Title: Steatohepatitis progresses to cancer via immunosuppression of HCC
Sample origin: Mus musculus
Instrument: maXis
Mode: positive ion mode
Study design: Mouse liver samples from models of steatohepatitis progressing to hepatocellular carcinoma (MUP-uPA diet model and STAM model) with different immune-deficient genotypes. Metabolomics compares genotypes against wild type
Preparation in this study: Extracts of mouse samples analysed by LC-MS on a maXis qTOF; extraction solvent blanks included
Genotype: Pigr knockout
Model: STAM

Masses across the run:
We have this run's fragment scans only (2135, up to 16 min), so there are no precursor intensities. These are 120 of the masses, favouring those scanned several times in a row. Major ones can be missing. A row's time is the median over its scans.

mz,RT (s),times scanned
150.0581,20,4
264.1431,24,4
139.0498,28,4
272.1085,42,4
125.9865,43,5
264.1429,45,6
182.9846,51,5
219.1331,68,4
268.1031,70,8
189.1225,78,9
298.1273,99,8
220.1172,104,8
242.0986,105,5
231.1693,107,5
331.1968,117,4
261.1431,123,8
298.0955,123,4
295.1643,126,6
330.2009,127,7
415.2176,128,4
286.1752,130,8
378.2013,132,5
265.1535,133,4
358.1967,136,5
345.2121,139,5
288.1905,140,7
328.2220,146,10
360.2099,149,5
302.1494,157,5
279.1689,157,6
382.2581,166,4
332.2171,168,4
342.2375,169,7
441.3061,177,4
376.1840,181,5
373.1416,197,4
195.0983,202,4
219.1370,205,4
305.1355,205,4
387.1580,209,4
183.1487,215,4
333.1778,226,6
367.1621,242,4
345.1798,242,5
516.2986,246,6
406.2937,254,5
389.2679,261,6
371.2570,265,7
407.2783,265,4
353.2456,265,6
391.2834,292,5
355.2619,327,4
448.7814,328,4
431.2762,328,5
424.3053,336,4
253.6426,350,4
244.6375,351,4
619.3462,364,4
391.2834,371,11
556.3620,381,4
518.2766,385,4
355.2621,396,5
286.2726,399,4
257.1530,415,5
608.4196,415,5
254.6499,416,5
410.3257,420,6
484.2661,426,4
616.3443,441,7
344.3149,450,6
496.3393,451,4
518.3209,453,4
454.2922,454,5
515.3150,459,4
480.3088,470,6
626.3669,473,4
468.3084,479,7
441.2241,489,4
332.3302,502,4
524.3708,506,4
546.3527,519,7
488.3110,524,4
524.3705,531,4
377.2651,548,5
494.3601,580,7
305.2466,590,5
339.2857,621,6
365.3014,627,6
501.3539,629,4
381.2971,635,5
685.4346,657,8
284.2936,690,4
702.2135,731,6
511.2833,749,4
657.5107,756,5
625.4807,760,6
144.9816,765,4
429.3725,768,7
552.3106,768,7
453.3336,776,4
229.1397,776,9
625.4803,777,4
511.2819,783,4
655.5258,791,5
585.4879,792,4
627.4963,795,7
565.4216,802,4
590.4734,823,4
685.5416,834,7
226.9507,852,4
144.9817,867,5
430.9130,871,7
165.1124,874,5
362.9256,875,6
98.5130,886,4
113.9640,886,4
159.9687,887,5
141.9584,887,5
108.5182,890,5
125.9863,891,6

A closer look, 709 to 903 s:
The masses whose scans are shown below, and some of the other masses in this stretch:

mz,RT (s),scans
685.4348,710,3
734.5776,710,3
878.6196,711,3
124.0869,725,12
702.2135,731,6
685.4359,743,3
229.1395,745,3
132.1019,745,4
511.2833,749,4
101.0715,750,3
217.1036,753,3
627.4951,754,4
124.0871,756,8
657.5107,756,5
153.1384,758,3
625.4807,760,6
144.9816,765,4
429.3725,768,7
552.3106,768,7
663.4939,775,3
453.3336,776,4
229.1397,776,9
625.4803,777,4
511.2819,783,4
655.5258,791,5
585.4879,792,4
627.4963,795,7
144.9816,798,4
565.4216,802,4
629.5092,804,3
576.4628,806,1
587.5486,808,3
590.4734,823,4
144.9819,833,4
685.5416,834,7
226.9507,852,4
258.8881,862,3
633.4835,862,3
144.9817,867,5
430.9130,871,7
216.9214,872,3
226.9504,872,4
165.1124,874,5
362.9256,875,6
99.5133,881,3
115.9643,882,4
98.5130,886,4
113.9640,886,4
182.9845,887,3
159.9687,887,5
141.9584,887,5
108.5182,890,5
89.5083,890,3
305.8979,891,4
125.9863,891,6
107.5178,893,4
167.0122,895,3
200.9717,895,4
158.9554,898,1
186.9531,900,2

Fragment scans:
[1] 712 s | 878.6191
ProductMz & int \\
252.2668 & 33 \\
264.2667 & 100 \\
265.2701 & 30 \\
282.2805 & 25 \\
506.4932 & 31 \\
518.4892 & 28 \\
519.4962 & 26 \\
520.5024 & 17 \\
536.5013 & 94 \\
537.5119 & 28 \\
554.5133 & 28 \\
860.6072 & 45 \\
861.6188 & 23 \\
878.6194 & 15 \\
Ion formula C46H88NO14+; adduct and structure open. Estimated probability 0.94. Likely class: Sphingolipids.
Annotated peaks:
282.2805 C18H36NO+
506.4932 C33H64NO2+
536.5013 C34H66NO3+
554.5133 C34H68NO4+
860.6072 C46H86NO13+ loss of H2O
861.6188 C46H87NO13+•
878.6194 C46H88NO14+ precursor

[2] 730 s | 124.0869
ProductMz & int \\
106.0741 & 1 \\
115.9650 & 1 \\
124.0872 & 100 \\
Ion formula C6H10N3+; adduct and structure open. A better scan would help confirm this.

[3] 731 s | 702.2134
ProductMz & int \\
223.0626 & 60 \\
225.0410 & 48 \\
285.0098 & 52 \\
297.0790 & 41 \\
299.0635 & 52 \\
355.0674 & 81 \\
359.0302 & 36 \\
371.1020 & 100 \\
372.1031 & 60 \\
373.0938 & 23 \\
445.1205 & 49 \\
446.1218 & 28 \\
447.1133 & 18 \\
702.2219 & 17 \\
Reads as siloxane background ion. Estimated probability 0.95.

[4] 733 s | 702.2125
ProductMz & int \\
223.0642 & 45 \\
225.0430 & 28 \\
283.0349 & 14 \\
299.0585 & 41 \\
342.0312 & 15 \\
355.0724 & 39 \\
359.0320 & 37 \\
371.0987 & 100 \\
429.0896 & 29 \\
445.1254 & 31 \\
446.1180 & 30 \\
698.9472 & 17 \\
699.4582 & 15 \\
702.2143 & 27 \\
Reads as siloxane background ion. A better scan would help confirm this. Estimated probability 0.93.

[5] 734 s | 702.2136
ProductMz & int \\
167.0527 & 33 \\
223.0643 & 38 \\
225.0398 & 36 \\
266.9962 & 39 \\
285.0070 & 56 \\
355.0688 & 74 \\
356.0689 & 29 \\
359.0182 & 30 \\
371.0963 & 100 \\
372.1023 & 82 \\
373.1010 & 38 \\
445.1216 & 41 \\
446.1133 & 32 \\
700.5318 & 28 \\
Reads as siloxane background ion. A better scan would help confirm this. Estimated probability 0.93.

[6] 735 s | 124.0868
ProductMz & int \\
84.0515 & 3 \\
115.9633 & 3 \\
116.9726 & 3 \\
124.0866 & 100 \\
Best ion formula, uncertain: C6H10N3+.

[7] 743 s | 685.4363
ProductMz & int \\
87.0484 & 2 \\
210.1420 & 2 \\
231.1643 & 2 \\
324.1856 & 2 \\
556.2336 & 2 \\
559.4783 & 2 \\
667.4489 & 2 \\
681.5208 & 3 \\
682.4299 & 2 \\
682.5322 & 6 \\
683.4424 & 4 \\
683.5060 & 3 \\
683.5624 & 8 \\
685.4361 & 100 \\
Ion formula C42H63NaO4P+; adduct and structure open. Another ion of the same compound would help confirm this.

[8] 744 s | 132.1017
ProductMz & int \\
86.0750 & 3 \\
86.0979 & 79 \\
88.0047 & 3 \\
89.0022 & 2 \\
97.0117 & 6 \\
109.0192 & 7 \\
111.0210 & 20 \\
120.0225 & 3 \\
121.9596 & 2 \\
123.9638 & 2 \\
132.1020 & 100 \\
Ion formula C6H14NO2+; adduct and structure open. A better scan would help confirm this.

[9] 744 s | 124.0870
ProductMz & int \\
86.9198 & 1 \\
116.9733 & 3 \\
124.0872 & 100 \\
Ion formula C6H10N3+; adduct and structure open. A better scan would help confirm this.

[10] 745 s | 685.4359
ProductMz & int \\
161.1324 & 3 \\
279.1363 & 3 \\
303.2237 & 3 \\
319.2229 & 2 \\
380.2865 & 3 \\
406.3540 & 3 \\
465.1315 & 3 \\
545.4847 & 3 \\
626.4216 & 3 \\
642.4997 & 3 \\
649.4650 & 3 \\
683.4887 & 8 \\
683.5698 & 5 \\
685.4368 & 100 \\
Best ion formula, uncertain: C42H63NaO4P+. Another ion of the same compound would help confirm this.

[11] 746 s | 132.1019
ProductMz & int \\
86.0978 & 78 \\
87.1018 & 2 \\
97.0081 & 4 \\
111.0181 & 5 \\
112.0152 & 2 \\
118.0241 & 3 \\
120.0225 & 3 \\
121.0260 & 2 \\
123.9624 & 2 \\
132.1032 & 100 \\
Ion formula C6H14NO2+; adduct and structure open. A better scan would help confirm this.

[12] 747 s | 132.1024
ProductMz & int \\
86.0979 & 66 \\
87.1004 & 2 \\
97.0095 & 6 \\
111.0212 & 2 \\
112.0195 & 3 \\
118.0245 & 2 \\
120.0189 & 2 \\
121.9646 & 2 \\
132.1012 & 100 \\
Ion formula C6H14NO2+; adduct and structure open. A better scan would help confirm this.

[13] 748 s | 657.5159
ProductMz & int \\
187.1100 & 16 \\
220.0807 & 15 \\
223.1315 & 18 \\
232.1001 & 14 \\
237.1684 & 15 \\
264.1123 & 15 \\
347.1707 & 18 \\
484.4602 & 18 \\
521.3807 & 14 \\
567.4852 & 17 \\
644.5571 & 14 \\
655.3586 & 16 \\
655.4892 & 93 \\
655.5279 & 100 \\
No confident match or formula.

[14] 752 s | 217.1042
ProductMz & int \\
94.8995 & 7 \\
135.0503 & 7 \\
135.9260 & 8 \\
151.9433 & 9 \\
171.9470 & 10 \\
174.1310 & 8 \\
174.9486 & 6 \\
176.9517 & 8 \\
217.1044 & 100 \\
Reads as inorganic or metal-containing ion. A better scan would help confirm this. Estimated probability 0.77.

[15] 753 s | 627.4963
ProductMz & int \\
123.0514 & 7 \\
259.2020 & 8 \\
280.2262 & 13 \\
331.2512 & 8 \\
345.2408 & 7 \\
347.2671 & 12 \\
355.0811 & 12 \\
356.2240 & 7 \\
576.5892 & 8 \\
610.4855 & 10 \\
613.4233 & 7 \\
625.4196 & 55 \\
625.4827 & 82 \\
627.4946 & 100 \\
Best ion formula, uncertain: C38H68NaO5+. Another ion of the same compound would help confirm this.

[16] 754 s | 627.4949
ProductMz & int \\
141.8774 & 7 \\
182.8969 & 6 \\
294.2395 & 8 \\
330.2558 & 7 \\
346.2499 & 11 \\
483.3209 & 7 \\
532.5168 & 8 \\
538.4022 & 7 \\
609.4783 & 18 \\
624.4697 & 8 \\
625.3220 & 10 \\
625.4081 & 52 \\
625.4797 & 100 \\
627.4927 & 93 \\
Best ion formula, uncertain: C38H68NaO5+. Another ion of the same compound would help confirm this.

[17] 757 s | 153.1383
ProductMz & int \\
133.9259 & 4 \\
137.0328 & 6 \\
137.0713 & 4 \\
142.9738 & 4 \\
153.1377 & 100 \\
Best ion formula, uncertain: C9H17N2+.

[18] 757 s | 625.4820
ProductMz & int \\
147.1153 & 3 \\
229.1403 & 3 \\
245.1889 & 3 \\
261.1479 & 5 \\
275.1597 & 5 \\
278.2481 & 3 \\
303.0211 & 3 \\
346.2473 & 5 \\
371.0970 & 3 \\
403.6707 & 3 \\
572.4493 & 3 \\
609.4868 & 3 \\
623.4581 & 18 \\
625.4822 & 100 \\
Best ion formula, uncertain: C40H65O5+. A better scan would help confirm this.

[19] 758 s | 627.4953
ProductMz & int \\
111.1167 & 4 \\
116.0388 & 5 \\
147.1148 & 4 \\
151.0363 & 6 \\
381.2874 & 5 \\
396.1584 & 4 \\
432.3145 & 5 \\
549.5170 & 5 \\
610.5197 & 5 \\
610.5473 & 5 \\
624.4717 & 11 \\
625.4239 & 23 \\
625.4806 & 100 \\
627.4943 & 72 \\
Best ion formula, uncertain: C38H68NaO5+. Another ion of the same compound would help confirm this.

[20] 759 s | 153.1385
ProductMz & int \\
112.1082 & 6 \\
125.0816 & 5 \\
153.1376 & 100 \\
Best ion formula, uncertain: C9H17N2+. A better scan would help confirm this.

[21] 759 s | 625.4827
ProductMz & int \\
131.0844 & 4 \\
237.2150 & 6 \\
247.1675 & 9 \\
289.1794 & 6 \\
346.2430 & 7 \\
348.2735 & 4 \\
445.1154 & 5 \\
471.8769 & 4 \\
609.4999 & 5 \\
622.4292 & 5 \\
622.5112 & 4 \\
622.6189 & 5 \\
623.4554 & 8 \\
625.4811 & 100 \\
Best ion formula, uncertain: C40H65O5+. A better scan would help confirm this.

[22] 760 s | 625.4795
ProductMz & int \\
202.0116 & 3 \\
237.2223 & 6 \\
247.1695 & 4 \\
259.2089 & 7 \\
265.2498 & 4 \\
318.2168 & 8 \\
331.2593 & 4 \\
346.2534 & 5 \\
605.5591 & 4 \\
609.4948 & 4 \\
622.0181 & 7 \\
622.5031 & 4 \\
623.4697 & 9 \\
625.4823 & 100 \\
Best ion formula, uncertain: C40H65O5+. A better scan would help confirm this.

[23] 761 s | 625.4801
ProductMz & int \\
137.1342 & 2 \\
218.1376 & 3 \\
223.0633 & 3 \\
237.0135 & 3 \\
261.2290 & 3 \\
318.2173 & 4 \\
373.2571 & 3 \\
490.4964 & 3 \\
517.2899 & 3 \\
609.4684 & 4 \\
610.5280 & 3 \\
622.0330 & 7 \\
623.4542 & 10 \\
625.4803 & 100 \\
Best ion formula, uncertain: C40H65O5+. A better scan would help confirm this.

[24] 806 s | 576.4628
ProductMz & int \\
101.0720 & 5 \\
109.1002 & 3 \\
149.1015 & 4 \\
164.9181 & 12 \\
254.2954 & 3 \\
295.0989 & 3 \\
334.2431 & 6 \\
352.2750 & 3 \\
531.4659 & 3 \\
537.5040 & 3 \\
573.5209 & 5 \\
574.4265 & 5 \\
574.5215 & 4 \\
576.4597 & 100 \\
Best ion formula, uncertain: C33H63NNaO5+. Another ion of the same compound would help confirm this.

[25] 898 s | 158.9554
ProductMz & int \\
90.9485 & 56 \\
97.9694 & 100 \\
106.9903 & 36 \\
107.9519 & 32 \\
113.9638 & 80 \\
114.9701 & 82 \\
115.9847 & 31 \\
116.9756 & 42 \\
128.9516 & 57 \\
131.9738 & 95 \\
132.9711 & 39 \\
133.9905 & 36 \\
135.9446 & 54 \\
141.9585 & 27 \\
Reads as inorganic or metal-containing ion. Estimated probability 0.80.

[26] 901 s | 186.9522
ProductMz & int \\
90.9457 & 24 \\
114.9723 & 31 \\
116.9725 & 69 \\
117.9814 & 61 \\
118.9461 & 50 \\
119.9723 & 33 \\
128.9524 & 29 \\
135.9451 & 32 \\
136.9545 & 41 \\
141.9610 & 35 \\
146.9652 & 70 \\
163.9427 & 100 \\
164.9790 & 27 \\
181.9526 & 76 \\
Reads as inorganic or metal-containing ion. A better scan would help confirm this. Estimated probability 0.78.

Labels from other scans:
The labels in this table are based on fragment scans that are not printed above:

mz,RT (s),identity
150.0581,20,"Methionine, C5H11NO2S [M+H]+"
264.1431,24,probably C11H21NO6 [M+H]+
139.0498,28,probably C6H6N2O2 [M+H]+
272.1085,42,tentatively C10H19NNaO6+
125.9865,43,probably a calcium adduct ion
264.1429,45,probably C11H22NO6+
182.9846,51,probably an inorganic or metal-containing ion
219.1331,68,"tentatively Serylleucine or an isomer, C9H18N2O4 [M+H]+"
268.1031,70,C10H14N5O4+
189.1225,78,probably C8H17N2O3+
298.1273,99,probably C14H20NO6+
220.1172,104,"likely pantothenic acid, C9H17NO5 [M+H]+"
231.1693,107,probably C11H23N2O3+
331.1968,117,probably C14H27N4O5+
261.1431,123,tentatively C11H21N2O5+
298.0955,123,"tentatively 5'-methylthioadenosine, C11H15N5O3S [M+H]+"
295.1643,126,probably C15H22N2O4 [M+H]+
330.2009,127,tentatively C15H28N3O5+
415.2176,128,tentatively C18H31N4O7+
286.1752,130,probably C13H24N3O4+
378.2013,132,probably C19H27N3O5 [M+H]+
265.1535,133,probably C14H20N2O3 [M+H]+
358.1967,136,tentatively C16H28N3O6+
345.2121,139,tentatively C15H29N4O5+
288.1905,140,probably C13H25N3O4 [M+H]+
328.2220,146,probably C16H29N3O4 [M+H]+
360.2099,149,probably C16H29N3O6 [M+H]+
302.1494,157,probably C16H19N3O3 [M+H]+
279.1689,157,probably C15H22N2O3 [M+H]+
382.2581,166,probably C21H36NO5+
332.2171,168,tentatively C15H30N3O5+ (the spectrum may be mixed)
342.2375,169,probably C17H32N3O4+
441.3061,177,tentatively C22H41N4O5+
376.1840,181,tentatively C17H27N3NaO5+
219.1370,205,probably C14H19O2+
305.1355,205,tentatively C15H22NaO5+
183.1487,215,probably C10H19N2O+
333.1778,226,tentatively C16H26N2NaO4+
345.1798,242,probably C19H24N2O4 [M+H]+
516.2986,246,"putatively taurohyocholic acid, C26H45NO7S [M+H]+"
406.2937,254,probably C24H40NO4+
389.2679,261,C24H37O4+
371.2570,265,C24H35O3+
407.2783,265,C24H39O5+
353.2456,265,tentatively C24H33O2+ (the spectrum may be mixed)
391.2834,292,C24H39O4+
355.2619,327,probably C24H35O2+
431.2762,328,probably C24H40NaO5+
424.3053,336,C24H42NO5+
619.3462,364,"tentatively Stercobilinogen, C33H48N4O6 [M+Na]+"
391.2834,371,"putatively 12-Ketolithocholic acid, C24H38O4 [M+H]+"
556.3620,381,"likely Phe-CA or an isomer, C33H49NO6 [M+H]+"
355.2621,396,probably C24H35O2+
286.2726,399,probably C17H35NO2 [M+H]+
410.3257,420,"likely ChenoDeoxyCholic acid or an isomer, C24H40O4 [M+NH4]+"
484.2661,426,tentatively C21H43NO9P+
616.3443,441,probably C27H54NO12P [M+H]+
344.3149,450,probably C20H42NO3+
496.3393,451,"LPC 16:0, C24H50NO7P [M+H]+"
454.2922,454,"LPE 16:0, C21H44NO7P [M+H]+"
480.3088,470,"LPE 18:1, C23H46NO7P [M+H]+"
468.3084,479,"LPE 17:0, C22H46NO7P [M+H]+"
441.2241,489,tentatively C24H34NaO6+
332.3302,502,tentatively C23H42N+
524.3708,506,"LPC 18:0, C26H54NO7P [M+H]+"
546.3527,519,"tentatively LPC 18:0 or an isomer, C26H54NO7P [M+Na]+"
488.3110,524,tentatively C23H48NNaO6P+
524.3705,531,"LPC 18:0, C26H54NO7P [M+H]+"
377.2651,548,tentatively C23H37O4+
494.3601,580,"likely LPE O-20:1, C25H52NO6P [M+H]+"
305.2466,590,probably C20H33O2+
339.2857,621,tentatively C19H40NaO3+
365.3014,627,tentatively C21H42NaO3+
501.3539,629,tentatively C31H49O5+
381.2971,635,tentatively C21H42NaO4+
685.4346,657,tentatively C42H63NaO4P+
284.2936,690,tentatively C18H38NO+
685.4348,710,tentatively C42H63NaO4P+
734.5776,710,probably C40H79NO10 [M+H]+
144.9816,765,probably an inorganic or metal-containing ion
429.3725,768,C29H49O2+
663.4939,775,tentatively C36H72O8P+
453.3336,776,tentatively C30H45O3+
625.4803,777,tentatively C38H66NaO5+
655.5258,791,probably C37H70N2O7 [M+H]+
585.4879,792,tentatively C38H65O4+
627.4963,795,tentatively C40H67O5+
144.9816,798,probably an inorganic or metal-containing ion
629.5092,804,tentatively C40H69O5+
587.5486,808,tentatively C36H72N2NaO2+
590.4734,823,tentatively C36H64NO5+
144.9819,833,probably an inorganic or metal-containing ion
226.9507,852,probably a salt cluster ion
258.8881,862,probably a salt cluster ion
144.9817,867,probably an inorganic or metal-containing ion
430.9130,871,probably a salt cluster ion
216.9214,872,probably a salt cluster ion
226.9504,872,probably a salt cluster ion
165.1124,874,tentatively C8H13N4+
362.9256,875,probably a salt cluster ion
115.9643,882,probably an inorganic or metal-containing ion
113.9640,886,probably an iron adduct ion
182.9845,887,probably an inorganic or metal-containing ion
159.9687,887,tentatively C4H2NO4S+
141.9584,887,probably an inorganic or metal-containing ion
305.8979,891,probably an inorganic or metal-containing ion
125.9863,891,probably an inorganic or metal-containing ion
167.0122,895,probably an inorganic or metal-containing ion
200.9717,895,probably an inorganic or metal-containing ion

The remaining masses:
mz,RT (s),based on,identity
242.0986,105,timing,probably [M+Na]+ of the molecule that gives 220.1172 (likely pantothenic acid)
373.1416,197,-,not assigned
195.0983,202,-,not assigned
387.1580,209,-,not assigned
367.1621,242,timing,probably [M+Na]+ of the molecule that gives 345.1798 (C19H24N2O4)
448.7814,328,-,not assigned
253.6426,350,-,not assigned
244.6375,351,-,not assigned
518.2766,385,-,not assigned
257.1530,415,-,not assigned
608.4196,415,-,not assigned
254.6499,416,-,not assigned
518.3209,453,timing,probably [M+Na]+ of the molecule that gives 496.3393 (LPC 16:0)
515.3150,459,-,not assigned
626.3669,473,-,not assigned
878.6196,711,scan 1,C46H88NO14+
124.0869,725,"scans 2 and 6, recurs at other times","probably C6H10N3+ (perhaps background, or a peak's tail)"
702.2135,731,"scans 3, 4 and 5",probably a siloxane background ion
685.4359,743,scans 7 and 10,probably C42H63NaO4P+
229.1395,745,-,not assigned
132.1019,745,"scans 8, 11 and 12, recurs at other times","probably C6H14NO2+ (perhaps background, or a peak's tail)"
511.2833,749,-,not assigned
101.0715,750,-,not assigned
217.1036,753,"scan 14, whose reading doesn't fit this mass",not assigned
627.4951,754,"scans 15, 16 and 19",tentatively C38H68NaO5+
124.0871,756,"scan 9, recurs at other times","probably C6H10N3+ (perhaps background, or a peak's tail)"
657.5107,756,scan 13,not assigned
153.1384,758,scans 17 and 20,tentatively C9H17N2+
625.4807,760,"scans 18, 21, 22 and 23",tentatively C40H65O5+
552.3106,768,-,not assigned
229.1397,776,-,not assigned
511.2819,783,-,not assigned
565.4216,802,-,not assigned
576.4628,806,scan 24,tentatively C33H63NNaO5+
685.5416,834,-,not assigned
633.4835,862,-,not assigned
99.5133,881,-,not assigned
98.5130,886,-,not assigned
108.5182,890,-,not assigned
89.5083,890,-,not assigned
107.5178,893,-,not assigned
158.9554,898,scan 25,probably an inorganic or metal-containing ion
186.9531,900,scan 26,probably an inorganic or metal-containing ion

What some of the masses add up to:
- At 104 s, 2 masses probably come from one molecule, likely pantothenic acid (C9H17NO5): 220.1172 [M+H]+ and 242.0986 [M+Na]+.
- At 242 s, 2 masses probably come from one molecule, C19H24N2O4: 345.1798 [M+H]+ and 367.1621 [M+Na]+.
- At 451 s, 2 masses probably come from one molecule, LPC 16:0 (C24H50NO7P): 496.3393 [M+H]+ and 518.3209 [M+Na]+.